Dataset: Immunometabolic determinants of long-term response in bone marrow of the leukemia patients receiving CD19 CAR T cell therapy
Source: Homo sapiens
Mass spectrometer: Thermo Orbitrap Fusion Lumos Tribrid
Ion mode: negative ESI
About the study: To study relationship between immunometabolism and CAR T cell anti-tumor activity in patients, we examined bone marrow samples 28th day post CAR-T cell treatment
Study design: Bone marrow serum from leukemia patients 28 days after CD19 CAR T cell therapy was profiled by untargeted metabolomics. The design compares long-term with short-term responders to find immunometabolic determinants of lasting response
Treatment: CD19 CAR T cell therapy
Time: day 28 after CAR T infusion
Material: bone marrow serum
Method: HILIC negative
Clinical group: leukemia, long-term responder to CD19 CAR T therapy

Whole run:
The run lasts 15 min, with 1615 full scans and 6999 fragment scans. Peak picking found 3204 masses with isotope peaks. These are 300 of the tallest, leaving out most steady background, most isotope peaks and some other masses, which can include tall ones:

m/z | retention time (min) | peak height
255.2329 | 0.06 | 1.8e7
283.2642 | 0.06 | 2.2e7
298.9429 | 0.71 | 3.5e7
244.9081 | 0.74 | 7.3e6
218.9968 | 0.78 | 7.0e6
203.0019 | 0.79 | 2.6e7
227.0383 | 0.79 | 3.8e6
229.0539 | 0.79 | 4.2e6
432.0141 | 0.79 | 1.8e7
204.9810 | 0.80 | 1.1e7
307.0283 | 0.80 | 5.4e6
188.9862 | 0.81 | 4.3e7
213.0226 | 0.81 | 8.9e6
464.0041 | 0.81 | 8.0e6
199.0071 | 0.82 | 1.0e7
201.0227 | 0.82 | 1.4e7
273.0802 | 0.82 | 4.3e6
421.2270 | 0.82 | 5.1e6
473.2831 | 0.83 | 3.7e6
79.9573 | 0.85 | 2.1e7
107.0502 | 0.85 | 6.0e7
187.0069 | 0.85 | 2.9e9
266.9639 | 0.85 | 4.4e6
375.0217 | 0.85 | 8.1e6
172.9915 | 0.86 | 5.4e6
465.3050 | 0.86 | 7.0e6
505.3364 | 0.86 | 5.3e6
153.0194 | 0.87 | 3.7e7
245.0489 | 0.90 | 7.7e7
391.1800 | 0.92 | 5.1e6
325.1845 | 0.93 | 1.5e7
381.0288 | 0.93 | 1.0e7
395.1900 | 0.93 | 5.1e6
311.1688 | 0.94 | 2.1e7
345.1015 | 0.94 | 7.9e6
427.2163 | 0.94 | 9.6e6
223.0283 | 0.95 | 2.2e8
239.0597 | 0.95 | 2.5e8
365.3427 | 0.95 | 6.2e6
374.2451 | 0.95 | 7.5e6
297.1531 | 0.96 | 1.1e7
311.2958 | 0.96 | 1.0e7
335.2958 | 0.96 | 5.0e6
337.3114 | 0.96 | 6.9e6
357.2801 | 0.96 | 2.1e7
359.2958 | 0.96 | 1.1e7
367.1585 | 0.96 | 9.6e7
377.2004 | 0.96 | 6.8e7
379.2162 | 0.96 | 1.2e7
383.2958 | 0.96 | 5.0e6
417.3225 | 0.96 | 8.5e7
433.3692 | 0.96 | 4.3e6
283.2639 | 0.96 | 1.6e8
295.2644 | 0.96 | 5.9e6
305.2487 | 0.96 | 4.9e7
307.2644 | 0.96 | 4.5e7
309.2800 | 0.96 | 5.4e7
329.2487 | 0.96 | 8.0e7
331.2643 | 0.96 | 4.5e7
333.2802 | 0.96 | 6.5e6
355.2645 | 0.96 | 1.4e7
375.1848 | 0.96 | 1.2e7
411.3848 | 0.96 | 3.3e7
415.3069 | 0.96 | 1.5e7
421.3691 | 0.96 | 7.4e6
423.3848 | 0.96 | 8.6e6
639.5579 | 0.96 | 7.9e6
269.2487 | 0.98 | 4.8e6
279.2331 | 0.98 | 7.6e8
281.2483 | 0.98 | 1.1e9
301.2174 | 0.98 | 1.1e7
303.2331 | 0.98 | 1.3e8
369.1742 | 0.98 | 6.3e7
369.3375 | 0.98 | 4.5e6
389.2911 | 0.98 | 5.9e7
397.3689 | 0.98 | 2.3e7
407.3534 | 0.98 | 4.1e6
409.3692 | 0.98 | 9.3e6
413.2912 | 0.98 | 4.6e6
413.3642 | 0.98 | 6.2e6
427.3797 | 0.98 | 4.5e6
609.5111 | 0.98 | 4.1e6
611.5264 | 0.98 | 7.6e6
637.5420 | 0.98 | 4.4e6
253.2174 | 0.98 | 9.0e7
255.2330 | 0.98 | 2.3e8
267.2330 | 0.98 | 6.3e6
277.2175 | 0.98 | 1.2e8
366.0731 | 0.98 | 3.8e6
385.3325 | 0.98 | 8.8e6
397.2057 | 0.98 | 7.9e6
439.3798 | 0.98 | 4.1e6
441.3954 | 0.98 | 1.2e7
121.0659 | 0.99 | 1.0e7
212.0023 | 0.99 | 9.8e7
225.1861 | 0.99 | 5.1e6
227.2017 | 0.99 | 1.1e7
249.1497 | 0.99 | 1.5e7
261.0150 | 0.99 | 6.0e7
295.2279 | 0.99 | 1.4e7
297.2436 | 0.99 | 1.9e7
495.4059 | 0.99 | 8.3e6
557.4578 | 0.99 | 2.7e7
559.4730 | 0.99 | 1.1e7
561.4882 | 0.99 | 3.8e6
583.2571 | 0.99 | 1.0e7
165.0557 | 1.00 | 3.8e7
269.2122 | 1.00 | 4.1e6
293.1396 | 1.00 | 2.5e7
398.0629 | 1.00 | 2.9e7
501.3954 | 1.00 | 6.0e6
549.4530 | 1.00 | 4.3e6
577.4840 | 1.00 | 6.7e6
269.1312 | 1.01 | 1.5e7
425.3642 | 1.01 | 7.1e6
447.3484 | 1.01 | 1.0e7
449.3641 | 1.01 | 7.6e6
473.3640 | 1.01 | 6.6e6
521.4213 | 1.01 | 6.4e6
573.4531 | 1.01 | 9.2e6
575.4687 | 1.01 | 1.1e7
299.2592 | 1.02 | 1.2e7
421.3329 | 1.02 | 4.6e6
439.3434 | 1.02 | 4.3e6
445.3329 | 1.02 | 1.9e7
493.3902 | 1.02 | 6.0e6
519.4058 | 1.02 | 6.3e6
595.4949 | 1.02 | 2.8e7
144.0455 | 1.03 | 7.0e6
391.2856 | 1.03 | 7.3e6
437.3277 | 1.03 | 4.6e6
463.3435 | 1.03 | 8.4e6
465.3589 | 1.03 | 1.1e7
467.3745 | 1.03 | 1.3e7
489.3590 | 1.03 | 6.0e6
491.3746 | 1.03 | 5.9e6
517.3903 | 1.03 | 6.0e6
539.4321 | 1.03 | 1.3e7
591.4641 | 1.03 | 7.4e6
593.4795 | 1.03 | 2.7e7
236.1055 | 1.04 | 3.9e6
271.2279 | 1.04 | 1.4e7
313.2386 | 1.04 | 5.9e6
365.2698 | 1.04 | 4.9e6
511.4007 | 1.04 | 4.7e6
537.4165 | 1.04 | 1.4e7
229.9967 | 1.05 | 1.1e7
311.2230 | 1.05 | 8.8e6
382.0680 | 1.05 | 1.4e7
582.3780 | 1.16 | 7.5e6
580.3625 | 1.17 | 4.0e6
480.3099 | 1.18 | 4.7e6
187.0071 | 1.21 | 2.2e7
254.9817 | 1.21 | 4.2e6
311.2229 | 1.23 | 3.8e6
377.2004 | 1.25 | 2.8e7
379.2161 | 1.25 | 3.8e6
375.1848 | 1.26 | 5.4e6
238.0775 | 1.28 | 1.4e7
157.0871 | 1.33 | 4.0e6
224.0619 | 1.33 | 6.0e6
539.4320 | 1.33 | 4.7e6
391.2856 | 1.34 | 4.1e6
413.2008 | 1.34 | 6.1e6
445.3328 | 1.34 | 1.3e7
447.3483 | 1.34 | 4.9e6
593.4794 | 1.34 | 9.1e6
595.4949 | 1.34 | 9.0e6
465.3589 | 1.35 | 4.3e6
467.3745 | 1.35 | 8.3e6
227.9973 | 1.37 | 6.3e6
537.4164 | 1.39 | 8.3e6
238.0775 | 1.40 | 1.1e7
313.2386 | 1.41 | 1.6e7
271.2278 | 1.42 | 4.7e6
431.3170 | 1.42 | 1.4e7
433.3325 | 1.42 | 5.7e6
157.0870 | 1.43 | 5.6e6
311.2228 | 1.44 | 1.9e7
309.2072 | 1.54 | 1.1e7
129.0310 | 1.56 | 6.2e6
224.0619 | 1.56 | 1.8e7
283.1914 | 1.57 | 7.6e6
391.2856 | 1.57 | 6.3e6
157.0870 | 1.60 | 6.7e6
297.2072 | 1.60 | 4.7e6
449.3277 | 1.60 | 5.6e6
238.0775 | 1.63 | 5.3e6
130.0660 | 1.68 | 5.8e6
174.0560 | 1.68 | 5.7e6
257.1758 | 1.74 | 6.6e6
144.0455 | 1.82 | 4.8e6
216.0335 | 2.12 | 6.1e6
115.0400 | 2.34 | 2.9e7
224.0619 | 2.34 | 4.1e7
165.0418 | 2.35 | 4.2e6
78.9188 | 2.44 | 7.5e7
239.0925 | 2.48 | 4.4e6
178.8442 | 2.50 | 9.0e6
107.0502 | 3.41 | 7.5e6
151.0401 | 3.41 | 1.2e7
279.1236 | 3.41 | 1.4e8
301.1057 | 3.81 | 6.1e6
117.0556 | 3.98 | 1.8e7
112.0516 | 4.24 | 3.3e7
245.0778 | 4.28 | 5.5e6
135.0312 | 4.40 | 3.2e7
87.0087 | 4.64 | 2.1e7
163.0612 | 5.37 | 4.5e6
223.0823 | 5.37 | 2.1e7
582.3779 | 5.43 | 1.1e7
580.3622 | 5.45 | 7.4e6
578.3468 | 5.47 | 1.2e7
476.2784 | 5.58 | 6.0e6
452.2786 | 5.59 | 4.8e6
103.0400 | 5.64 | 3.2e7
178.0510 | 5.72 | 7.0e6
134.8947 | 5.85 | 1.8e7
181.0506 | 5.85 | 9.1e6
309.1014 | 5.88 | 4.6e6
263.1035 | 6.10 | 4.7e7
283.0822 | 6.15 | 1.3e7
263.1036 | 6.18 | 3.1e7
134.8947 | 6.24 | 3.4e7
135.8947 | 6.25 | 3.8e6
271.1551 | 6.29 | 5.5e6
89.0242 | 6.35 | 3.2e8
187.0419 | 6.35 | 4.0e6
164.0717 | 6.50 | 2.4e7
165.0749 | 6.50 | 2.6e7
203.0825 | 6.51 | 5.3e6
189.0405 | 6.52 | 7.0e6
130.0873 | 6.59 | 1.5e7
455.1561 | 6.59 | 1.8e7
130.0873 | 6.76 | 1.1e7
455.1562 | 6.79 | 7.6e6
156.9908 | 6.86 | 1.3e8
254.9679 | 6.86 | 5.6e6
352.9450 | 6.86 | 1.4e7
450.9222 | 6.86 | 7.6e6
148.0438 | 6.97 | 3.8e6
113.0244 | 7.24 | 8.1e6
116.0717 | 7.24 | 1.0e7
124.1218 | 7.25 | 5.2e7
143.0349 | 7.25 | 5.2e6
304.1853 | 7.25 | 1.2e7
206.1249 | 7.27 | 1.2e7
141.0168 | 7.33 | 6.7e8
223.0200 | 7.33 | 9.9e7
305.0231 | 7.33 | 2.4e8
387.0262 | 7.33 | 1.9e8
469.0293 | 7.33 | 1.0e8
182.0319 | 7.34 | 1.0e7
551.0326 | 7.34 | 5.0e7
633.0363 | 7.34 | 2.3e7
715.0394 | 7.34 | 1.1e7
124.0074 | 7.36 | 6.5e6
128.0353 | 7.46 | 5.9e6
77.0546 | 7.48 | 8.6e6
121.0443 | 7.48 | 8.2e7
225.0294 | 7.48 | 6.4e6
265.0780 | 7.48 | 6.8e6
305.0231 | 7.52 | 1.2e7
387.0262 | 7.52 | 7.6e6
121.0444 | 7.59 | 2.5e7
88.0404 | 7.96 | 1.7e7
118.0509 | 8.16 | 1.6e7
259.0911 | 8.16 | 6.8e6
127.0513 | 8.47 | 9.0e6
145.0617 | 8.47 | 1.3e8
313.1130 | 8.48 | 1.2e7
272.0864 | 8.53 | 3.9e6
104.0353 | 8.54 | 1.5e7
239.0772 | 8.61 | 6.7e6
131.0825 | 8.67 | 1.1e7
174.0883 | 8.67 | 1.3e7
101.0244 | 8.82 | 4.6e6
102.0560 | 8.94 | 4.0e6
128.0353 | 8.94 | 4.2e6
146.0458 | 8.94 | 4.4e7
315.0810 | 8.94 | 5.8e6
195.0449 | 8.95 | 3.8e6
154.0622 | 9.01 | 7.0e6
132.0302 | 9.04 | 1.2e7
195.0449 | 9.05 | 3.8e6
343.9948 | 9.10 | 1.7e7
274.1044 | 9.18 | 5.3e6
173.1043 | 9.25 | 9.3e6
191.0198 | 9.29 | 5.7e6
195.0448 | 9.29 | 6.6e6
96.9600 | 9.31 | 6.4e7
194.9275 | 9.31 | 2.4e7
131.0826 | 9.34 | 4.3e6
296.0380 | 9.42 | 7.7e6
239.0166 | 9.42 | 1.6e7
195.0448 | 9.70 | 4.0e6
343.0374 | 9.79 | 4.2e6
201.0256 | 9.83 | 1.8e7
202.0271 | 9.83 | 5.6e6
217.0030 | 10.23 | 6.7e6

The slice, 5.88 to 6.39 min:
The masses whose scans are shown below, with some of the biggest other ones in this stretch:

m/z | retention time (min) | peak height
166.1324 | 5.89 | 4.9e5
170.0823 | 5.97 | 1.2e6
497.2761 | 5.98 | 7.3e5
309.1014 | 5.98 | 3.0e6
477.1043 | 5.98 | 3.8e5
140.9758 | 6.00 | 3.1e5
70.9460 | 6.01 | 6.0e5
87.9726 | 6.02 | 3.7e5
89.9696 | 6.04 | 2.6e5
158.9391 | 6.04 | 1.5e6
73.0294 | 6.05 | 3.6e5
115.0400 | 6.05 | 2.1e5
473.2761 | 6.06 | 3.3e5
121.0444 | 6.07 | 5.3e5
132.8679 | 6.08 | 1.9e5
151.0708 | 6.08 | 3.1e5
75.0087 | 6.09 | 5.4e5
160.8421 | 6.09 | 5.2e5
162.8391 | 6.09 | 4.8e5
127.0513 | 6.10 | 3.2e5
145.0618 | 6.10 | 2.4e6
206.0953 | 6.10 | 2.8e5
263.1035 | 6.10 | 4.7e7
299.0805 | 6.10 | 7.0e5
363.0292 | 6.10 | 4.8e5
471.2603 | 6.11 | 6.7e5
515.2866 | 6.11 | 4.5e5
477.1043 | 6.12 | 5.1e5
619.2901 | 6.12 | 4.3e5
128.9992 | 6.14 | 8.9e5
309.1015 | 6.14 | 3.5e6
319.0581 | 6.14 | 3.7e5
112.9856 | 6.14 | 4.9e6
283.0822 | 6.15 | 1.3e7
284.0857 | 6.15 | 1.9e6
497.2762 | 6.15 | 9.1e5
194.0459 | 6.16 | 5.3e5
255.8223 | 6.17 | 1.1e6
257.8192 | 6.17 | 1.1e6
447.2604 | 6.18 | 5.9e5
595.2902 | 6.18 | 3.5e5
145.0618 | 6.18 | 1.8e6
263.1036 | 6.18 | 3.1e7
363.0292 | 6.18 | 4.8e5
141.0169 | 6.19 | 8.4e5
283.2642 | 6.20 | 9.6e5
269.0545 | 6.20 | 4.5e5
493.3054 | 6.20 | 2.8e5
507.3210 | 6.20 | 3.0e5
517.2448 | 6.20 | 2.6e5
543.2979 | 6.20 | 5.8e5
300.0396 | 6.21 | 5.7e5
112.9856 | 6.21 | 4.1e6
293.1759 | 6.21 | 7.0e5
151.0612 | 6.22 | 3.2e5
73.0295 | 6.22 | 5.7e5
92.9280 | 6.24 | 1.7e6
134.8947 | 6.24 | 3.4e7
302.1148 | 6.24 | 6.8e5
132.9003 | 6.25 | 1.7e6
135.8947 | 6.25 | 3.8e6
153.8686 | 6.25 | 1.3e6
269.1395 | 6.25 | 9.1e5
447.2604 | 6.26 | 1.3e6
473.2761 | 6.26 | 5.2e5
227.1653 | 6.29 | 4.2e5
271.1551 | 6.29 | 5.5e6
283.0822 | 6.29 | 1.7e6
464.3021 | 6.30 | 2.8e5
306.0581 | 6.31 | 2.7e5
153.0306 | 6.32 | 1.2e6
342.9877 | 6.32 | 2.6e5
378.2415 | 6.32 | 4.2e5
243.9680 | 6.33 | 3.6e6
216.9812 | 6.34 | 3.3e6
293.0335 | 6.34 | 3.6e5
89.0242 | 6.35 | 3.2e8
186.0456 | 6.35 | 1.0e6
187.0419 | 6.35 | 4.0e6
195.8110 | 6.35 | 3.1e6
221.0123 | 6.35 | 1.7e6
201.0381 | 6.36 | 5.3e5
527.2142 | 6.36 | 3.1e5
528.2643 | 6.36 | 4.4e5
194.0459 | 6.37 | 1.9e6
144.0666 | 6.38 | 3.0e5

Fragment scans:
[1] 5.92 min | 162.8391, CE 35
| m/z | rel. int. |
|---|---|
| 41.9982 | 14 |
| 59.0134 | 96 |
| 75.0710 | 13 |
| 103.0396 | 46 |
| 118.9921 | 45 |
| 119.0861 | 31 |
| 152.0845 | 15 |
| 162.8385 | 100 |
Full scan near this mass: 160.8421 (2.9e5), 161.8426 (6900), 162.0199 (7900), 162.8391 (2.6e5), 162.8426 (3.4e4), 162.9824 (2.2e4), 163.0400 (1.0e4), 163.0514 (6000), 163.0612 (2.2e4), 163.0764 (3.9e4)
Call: Not annotated.

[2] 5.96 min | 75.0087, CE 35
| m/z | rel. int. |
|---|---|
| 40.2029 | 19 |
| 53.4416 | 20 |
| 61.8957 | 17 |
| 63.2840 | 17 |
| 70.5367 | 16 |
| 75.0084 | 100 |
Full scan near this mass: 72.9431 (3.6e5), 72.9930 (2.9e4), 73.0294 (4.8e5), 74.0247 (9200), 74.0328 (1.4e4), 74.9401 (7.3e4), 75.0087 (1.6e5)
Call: Ion formula C2H3O3-; adduct and structure open. This scan alone may not settle the call.

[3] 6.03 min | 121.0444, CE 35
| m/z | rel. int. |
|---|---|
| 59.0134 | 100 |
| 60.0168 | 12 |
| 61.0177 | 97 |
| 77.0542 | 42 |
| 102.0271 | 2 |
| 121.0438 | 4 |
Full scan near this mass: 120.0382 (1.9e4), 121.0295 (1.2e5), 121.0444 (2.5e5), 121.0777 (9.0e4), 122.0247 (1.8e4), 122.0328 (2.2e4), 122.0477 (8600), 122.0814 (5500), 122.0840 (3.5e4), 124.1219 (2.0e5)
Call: Precursor loses CO2 to 77.0542.

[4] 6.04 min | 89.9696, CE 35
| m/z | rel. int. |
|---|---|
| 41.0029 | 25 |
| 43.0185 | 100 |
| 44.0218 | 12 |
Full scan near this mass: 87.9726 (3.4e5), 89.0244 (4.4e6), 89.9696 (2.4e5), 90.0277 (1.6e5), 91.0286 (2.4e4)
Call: No annotation.

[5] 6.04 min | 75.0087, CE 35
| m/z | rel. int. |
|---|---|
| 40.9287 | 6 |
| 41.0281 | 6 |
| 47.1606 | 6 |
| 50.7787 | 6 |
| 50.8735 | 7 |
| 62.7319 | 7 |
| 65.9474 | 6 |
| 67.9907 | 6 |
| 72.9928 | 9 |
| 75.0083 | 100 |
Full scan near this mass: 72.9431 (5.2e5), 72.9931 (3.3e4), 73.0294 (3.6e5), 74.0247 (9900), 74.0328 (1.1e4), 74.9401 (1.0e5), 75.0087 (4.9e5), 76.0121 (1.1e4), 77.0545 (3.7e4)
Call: Ion C2H3O3-, likely [M-H]- of C2H4O3; structure open.

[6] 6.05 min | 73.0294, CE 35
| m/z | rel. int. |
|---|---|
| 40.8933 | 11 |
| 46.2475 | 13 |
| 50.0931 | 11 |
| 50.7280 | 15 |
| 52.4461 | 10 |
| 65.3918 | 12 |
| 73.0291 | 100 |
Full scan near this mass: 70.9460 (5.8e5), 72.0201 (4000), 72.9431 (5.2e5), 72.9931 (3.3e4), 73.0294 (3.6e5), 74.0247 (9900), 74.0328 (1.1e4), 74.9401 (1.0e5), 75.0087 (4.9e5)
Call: Ion formula probably C3H5O2-. This scan alone may not settle the call. The spectrum may be mixed.

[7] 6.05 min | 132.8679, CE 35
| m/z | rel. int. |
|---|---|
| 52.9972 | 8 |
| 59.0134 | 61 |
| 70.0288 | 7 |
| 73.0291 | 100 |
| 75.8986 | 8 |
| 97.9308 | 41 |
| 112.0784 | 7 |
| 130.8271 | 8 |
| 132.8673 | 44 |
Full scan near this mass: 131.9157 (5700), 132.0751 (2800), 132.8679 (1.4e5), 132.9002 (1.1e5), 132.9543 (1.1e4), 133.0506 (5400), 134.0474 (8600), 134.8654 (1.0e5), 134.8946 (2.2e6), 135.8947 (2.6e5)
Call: No confident match or formula.

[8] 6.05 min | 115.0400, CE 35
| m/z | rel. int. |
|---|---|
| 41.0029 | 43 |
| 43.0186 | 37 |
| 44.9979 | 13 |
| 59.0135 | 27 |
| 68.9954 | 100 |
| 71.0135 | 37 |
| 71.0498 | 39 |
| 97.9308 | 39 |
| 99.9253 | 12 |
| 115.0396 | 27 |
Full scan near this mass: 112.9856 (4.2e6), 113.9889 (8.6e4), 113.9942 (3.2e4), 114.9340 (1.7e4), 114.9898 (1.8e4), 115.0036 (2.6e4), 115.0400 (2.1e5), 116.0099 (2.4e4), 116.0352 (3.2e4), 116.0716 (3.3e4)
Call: Ion formula C5H7O3-; adduct and structure open.

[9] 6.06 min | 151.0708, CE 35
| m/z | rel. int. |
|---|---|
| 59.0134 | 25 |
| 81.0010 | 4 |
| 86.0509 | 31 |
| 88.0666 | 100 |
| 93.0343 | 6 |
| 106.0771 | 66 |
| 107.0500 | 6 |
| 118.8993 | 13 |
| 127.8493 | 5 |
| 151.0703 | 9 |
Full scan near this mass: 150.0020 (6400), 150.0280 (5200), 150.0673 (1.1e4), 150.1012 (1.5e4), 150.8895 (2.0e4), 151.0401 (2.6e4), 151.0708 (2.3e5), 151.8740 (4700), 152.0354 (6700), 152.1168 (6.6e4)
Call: Fragments with one fitting formula: 59.0134 C2H3O2-.

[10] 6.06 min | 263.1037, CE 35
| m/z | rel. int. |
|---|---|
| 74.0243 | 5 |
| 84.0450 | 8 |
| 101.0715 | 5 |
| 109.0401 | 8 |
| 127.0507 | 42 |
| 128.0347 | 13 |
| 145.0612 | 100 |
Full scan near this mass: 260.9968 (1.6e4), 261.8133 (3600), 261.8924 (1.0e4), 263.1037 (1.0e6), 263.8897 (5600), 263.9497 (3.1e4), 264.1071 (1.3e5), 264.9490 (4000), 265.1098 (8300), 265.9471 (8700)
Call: Neutral formula C13H16N2O4 ([M-H]-); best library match Phenylacetylglutamine, SMILES N=C(O)CCC(N=C(O)Cc1ccccc1)C(=O)O. Compound class: Carboxylic acids and derivatives.
Annotated peaks: 74.0243: C2H4NO2- glycinate | 84.0450: C4H6NO- (loss of C9H9NO3) | 101.0715: C4H9N2O- (loss of C9H6O3) | 109.0401: C5H5N2O- (loss of C8H10O3) | 127.0507: C5H7N2O2- (loss of C8H8O2) | 128.0347: C5H6NO3- (piece *C(CCC(=N)O)C(=O)O) | 145.0612: C5H9N2O3- (loss of C8H6O)

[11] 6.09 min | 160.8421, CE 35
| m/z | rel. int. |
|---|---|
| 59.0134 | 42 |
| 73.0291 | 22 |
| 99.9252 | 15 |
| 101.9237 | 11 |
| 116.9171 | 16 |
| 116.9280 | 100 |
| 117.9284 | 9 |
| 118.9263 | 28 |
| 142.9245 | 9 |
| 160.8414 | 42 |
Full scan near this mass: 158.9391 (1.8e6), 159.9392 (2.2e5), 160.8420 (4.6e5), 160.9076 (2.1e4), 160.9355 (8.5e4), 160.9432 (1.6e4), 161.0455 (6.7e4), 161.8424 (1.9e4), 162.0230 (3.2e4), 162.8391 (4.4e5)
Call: No confident match or formula.

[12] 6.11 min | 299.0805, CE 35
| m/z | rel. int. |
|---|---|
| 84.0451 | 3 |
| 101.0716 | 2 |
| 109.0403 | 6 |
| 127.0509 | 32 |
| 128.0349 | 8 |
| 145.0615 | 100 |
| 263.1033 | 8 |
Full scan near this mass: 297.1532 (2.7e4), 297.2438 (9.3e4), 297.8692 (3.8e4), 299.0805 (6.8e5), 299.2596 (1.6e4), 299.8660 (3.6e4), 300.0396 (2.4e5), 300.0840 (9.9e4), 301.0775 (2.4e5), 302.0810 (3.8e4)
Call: Comes out with scan 10, and the two masses fit one molecule, C13H16N2O4, as [M-H]- there and [M+Cl]- here. Likely Phenylacetylglutamine, NC(=O)CCC(NC(=O)Cc1ccccc1)C(=O)O (C13H16N2O4, [M+Cl]-). Class: Carboxylic acids and derivatives.
Structure candidates for C13H16N2O4 [M+Cl]-, most likely first: 0.90 Phenylacetylglutamine, NC(=O)CCC(NC(=O)Cc1ccccc1)C(=O)O | 0.05 Phenylacetylisoglutamine, NC(=O)C(CCC(=O)O)NC(=O)Cc1ccccc1 | 0.05 not listed
Annotated peaks: 109.0403: C5H5N2O- (loss of C8H11ClO3) | 127.0509: C5H7N2O2- (loss of C8H9ClO2) | 128.0349: C5H6NO3- (piece *C(CCC(N)=O)C(=O)O) | 145.0615: C5H9N2O3- (piece *NC(CCC(N)=O)C(=O)O) | 263.1033: C13H15N2O4- (loss of HCl)

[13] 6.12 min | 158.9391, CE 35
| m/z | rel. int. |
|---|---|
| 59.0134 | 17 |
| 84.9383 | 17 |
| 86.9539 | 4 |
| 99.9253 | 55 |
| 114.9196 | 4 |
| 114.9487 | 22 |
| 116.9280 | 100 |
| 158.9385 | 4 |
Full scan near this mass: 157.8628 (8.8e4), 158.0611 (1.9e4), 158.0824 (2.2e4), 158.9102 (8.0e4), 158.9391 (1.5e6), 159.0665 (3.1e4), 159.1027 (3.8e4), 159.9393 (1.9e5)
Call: Likely inorganic or metal-containing ion.

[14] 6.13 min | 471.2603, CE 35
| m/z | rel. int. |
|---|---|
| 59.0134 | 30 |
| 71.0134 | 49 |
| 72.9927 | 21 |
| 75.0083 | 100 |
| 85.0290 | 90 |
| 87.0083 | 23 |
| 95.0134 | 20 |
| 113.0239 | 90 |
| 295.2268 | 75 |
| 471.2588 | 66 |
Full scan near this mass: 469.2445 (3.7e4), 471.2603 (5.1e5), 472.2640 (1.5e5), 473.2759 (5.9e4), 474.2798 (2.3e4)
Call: Ion C24H39O9-, likely [M-H]- of C24H40O9; structure open.
Annotated peaks: 59.0134: C2H3O2- | 71.0134: C3H3O2- | 72.9927: C2HO3- | 75.0083: C2H3O3- | 85.0290: C4H5O2- | 87.0083: C3H3O3- | 95.0134: C5H3O2- | 113.0239: C5H5O3- | 295.2268: C18H31O3- (loss of C6H8O6) | 471.2588: precursor

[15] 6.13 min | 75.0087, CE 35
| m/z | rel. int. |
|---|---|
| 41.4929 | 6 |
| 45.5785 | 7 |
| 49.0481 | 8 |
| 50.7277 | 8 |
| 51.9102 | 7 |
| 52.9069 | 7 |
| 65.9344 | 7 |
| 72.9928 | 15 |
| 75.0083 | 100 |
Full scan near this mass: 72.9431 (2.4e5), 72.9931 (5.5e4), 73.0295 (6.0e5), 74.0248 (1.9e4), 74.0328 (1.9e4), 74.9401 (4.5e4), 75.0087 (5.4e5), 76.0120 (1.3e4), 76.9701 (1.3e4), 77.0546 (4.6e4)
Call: Ion C2H3O3-, likely [M-H]- of C2H4O3; structure open.

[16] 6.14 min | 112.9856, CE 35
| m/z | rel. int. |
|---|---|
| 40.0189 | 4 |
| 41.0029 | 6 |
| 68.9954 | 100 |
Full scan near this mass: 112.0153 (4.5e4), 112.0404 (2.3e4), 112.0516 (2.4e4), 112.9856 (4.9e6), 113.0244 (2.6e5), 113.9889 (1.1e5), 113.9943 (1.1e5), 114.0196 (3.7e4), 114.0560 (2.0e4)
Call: Tentatively Trifluoroacetic acid, O=C(O)C(F)(F)F or a related isomer (C2HF3O2, [M-H]-). Class: Carboxylic acids and derivatives.
Structure candidates for C2HF3O2 [M-H]-, most likely first: 0.49 Trifluoroacetic acid, O=C(O)C(F)(F)F | 0.51 not listed
Annotated peaks: 68.9954: CF3- (loss of CO2)

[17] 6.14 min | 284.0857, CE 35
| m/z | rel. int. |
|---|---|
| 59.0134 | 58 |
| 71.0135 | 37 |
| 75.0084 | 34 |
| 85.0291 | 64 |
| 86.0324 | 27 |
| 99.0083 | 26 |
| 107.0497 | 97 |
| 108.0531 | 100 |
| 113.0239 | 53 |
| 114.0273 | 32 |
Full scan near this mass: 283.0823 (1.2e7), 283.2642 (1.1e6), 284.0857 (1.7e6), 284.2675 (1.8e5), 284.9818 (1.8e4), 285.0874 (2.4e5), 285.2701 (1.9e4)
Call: Ion formula C13H15O7-; adduct and structure open. Class: Organooxygen compounds. The selected precursor is its M+1 isotope peak.

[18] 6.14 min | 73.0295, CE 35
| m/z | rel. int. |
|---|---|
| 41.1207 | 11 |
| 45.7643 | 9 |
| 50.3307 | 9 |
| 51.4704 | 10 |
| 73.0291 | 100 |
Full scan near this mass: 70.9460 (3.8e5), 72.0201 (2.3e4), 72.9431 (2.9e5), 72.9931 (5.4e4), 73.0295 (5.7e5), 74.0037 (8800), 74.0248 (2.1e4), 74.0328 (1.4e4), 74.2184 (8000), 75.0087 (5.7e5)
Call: Ion formula probably C3H5O2-. This scan alone may not settle the call.

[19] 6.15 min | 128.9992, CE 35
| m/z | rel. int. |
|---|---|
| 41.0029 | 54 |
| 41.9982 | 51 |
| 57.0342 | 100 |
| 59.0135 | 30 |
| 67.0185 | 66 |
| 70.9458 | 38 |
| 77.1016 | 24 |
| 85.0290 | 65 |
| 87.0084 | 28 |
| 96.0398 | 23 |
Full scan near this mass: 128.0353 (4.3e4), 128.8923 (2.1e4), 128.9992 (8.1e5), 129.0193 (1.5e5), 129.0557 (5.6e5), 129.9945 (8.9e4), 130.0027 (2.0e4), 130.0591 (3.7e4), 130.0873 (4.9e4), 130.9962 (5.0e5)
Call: Fragments with one fitting formula: 67.0185 C4H3O-, 57.0342 C3H5O-, 41.0029 C2HO-.

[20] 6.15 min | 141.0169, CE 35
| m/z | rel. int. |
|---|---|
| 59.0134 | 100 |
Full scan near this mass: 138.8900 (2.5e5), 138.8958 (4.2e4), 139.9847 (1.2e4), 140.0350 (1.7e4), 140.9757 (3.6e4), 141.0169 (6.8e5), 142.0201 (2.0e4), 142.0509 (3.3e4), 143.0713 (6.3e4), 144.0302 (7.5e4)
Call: Ion formula probably C4H6NaO4-. This ion alone may not settle the call.
Annotated peaks: 59.0134: C2H3O2- (loss of C2H3NaO2)

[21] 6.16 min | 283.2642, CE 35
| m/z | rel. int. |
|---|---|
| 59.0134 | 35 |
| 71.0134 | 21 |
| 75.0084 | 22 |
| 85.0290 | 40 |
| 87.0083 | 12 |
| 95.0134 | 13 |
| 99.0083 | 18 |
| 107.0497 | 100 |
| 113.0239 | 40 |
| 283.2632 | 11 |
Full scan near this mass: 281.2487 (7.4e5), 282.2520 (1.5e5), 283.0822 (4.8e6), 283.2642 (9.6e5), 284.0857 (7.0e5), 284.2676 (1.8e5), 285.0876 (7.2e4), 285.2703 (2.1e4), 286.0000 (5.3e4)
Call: Ion C18H35O2-, likely [M-H]- of C18H36O2; structure open. The spectrum may be mixed.

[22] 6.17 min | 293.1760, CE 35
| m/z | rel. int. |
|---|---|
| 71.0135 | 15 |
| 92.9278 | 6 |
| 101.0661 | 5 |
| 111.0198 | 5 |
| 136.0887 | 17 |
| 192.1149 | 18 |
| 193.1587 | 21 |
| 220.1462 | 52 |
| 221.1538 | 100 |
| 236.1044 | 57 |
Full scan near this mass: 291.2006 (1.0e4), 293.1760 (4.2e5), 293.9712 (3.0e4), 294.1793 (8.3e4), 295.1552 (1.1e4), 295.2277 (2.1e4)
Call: [M-H]- of C17H26O4; probably CC(C)(C)C1=CC(O)(CCC(=O)O)C=C(C(C)(C)C)C1=O or a near isomer. Class: Prenol lipids.
Structure candidates for C17H26O4 [M-H]-, most likely first: 0.48 CC(C)(C)C1=CC(O)(CCC(=O)O)C=C(C(C)(C)C)C1=O | 0.52 not listed
Annotated peaks: 71.0135: C3H3O2- | 136.0887: C9H12O-• | 192.1149: C12H16O2-• | 193.1587: C13H21O- (loss of C4H4O3) | 220.1462: C14H20O2-• | 221.1538: C14H21O2- (loss of C3H4O2) | 236.1044: C13H16O4-•

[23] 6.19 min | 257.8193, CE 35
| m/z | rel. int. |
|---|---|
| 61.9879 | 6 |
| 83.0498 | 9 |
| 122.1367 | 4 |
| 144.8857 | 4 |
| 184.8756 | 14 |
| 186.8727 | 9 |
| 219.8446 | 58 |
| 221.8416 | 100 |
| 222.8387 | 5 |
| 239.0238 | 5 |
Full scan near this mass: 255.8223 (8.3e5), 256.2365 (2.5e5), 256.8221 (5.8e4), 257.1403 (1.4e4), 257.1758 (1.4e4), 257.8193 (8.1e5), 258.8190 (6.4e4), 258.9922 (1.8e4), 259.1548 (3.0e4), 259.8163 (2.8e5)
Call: Likely inorganic or metal-containing ion.

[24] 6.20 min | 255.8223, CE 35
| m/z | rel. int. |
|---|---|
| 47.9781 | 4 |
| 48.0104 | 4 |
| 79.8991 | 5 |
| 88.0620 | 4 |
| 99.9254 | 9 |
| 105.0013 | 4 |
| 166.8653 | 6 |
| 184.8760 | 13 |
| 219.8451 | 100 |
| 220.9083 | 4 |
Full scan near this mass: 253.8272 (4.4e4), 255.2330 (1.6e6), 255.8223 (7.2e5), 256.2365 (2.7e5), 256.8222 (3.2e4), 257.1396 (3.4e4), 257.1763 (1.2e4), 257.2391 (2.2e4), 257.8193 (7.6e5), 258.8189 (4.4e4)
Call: Likely inorganic or metal-containing ion. This scan alone may not settle the call. The spectrum may be mixed.

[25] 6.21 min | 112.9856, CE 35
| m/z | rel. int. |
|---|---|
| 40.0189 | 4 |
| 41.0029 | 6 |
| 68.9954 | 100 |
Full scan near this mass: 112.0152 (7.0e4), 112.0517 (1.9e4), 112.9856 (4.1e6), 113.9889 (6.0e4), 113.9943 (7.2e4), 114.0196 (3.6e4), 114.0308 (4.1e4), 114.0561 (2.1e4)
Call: Tentatively Trifluoroacetic acid, O=C(O)C(F)(F)F or a related isomer (C2HF3O2, [M-H]-). Class: Carboxylic acids and derivatives.
Structure candidates for C2HF3O2 [M-H]-, most likely first: 0.49 Trifluoroacetic acid, O=C(O)C(F)(F)F | 0.51 not listed
Annotated peaks: 68.9954: CF3- (loss of CO2)

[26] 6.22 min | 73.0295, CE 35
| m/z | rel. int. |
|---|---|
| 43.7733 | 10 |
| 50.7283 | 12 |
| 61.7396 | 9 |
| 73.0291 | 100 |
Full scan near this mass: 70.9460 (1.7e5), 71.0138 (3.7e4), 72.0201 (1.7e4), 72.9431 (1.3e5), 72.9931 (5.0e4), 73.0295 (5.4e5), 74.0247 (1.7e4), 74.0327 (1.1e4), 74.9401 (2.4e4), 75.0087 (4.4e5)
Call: Ion formula probably C3H5O2-. This scan alone may not settle the call.

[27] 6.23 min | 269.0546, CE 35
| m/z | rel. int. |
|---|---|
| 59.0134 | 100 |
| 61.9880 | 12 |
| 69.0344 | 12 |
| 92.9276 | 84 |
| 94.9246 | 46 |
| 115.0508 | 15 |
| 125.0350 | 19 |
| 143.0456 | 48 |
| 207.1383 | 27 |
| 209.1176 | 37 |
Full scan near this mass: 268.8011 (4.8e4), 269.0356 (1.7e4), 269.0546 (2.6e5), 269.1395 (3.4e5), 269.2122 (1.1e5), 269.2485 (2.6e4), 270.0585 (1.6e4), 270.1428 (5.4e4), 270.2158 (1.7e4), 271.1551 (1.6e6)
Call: Ion formula C8H14ClN2O6-; adduct and structure open. This scan alone may not settle the call. The spectrum may be mixed.
Annotated peaks: 59.0134: C2H3O2- | 69.0344: C4H5O- | 115.0508: C4H7N2O2- (loss of C4H7ClO4) | 125.0350: C5H5N2O2- | 143.0456: C5H7N2O3- (loss of C3H7ClO3)

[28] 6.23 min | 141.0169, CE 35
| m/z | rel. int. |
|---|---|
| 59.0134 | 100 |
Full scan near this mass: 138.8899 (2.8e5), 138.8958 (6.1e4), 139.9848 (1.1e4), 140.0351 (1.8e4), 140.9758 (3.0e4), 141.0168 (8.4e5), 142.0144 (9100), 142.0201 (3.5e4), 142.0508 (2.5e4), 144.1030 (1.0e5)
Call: Ion formula probably C4H6NaO4-. This ion alone may not settle the call.
Annotated peaks: 59.0134: C2H3O2- (loss of C2H3NaO2)

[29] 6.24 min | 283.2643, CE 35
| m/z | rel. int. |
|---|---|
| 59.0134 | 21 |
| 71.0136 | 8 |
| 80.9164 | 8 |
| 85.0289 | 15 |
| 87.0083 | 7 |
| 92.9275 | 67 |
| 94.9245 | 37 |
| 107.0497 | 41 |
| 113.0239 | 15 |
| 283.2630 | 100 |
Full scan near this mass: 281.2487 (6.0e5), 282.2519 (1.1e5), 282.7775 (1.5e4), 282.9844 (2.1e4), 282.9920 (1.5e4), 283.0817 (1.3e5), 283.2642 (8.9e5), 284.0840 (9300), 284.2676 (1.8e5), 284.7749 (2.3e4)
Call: Ion C18H35O2-, likely [M-H]- of C18H36O2; structure open.

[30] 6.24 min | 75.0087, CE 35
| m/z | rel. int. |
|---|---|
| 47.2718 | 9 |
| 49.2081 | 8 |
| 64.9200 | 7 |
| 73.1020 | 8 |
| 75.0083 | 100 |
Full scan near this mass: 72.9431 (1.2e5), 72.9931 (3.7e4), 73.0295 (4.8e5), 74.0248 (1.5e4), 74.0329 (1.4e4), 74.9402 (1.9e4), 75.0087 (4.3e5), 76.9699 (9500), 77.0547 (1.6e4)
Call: Ion formula probably C2H3O3-. This scan alone may not settle the call.

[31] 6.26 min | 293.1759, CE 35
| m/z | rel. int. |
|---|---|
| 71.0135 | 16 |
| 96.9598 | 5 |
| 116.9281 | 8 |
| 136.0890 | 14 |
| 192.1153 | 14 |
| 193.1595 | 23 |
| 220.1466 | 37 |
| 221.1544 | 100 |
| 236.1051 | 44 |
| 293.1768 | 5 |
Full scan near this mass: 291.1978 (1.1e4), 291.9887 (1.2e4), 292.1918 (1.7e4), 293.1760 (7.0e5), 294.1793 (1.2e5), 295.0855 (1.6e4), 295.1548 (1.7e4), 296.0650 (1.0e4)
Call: [M-H]- of C17H26O4; probably CC(C)(C)C1=CC(O)(CCC(=O)O)C=C(C(C)(C)C)C1=O or a near isomer. Class: Prenol lipids.
Structure candidates for C17H26O4 [M-H]-, most likely first: 0.48 CC(C)(C)C1=CC(O)(CCC(=O)O)C=C(C(C)(C)C)C1=O | 0.52 not listed
Annotated peaks: 71.0135: C3H3O2- | 136.0890: C9H12O-• | 192.1153: C12H16O2-• | 193.1595: C13H21O- (loss of C4H4O3) | 220.1466: C14H20O2-• | 221.1544: C14H21O2- (loss of C3H4O2) | 236.1051: C13H16O4-• | 293.1768: precursor

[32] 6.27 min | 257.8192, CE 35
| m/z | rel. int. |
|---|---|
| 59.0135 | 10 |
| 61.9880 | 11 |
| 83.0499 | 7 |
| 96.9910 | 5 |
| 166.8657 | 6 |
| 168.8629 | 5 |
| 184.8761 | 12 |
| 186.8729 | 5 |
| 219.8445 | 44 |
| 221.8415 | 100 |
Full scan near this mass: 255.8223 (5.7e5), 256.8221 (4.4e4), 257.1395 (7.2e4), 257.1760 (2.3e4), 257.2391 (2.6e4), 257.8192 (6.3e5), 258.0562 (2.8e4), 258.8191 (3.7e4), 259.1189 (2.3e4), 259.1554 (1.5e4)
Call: Likely inorganic or metal-containing ion.

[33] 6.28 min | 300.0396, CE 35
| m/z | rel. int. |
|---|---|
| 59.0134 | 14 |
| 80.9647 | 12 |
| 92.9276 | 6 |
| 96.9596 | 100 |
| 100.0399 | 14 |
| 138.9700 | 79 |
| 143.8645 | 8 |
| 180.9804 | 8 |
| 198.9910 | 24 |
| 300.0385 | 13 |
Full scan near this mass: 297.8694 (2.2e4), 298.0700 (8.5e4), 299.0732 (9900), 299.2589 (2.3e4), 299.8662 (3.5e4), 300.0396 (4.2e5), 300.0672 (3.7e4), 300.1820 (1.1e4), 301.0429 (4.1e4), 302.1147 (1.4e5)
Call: Tentatively N-Acetylglucosamine 6-sulfate, CC(=O)NC1C(O)OC(COS(=O)(=O)O)C(O)C1O (C8H15NO9S, [M-H]-). Class: Organooxygen compounds.
Structure candidates for C8H15NO9S [M-H]-, most likely first: 0.68 N-Acetylglucosamine 6-sulfate, CC(=O)NC1C(O)OC(COS(=O)(=O)O)C(O)C1O | 0.03 N-Acetylgalactosamine 6-sulfate, CC(=O)NC(C=O)C(O)C(O)C(O)COS(=O)(=O)O | 0.29 not listed
Annotated peaks: 59.0134: C2H3O2- | 80.9647: HO3S- | 96.9596: HO4S- | 100.0399: C4H6NO2- (loss of C4H8O7S) | 138.9700: C2H3O5S- (loss of C6H11NO4) | 180.9804: C4H5O6S- (loss of C4H9NO3) | 198.9910: C4H7O7S- (loss of C4H7NO2) | 300.0385: precursor

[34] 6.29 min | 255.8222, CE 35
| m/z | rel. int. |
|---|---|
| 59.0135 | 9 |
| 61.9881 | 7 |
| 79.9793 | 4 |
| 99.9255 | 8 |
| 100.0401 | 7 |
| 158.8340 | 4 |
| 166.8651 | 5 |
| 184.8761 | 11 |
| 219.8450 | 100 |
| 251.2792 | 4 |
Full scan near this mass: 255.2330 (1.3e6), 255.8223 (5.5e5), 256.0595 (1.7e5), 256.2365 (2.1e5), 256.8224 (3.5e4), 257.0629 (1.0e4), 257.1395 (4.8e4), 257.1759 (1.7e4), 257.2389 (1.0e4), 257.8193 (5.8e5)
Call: Likely inorganic or metal-containing ion. This scan alone may not settle the call. The spectrum may be mixed.

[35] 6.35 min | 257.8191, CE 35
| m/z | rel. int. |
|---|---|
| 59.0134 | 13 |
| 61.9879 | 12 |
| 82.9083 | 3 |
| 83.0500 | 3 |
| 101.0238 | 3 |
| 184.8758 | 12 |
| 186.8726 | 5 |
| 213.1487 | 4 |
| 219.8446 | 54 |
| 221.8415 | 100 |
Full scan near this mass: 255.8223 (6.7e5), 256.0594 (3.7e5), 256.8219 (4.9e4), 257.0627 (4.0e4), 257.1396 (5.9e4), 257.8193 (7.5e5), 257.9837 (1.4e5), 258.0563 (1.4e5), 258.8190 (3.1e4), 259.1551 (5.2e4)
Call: Likely inorganic or metal-containing ion.

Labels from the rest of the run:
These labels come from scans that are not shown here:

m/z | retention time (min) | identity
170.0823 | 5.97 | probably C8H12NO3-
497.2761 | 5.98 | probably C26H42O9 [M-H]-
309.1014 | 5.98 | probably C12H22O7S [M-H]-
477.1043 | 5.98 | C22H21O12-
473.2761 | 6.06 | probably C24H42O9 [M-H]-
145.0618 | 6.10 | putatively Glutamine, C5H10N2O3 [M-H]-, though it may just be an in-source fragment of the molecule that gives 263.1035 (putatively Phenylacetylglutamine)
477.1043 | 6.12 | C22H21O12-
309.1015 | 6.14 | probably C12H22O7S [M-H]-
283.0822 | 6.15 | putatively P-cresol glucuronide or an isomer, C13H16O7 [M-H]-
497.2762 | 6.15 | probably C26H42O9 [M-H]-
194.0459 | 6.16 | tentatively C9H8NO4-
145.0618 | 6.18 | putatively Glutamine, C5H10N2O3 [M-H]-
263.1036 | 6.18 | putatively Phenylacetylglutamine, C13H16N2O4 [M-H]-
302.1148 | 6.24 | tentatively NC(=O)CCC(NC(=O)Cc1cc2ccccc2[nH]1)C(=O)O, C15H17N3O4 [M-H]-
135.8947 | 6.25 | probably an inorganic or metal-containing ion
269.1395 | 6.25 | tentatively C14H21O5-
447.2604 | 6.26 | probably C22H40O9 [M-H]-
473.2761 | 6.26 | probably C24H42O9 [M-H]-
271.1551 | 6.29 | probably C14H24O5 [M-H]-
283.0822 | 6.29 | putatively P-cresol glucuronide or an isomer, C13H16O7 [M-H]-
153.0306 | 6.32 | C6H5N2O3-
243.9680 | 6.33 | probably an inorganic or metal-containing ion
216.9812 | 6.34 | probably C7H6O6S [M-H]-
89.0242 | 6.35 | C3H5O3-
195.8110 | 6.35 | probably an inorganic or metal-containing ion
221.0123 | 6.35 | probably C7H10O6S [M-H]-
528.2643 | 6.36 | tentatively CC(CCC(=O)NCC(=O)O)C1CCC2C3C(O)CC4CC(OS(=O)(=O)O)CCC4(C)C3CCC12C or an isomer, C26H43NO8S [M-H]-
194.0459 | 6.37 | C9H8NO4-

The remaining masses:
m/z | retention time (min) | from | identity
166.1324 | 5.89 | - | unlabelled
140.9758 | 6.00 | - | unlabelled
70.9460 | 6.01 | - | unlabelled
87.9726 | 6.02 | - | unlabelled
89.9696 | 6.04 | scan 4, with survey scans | probably an isotope peak of 87.9726
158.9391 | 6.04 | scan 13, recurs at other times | probably an inorganic or metal-containing ion (perhaps background, or a peak's tail)
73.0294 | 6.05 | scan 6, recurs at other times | tentatively C3H5O2- (the spectrum may be mixed) (perhaps background, or a peak's tail)
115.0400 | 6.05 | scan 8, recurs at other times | probably C5H7O3- (perhaps background, or a peak's tail)
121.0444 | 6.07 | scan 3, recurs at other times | unlabelled (perhaps background, or a peak's tail)
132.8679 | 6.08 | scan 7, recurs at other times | unlabelled (perhaps background, or a peak's tail)
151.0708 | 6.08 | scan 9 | unlabelled
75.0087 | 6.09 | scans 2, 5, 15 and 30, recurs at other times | probably C2H4O3 [M-H]- (perhaps background, or a peak's tail)
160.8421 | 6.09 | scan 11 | unlabelled
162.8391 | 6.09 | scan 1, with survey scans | probably an isotope peak of 160.8421
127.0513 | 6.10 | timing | probably an in-source fragment of the molecule that gives 263.1035 (putatively Phenylacetylglutamine)
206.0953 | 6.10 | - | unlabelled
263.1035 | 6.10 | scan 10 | putatively Phenylacetylglutamine, C13H16N2O4 [M-H]-
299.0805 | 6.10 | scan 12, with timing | probably [M+Cl]- of the molecule that gives 263.1035 (putatively Phenylacetylglutamine)
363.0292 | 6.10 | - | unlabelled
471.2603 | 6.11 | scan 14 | probably C24H40O9 [M-H]-
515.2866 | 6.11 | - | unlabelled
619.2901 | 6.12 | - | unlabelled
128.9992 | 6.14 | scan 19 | unlabelled
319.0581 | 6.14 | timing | probably [M+Cl]- of the molecule that gives 283.0822 (putatively P-cresol glucuronide or an isomer)
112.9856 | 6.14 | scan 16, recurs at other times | tentatively Trifluoroacetic acid or an isomer, C2HF3O2 [M-H]-, usually a lab contaminant (perhaps background, or a peak's tail)
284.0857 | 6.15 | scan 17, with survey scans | probably an isotope peak of 283.0822
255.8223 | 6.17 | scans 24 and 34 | probably an inorganic or metal-containing ion
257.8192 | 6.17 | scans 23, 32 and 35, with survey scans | probably an isotope peak of 255.8223
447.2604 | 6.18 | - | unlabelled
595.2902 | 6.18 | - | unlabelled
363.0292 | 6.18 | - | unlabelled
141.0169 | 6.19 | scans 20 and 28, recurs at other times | tentatively C4H6NaO4- (perhaps background, or a peak's tail)
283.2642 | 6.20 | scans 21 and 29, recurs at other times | probably C18H36O2 [M-H]- (the spectrum may be mixed) (perhaps background, or a peak's tail)
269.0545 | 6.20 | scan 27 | probably C8H14ClN2O6- (the spectrum may be mixed)
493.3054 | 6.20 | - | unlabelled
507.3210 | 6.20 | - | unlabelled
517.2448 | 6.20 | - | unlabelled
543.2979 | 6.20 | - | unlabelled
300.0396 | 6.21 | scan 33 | tentatively N-Acetylglucosamine 6-sulfate, C8H15NO9S [M-H]-
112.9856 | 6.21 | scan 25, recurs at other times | tentatively Trifluoroacetic acid or an isomer, C2HF3O2 [M-H]-, usually a lab contaminant (perhaps background, or a peak's tail)
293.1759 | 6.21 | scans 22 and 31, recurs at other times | likely CC(C)(C)C1=CC(O)(CCC(=O)O)C=C(C(C)(C)C)C1=O or an isomer, C17H26O4 [M-H]-, usually a lab contaminant (perhaps background, or a peak's tail)
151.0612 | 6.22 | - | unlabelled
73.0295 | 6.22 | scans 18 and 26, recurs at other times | tentatively C3H5O2- (perhaps background, or a peak's tail)
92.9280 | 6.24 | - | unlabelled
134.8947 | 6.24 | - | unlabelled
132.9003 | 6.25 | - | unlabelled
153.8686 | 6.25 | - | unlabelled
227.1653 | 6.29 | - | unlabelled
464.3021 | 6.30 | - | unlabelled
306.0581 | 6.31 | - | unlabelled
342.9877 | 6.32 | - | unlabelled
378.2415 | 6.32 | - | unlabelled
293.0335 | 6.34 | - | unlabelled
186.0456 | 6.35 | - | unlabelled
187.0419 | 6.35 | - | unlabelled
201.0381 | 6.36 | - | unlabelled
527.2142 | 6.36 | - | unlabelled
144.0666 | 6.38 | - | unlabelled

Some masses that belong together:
- At 6.10 min, 3 masses probably come from one molecule, putatively Phenylacetylglutamine (C13H16N2O4): 263.1035 [M-H]-, 299.0805 [M+Cl]- and 127.0513 fragment.
- At 6.15 min, 2 masses probably come from one molecule, putatively P-cresol glucuronide or an isomer (C13H16O7): 283.0822 [M-H]- and 319.0581 [M+Cl]-.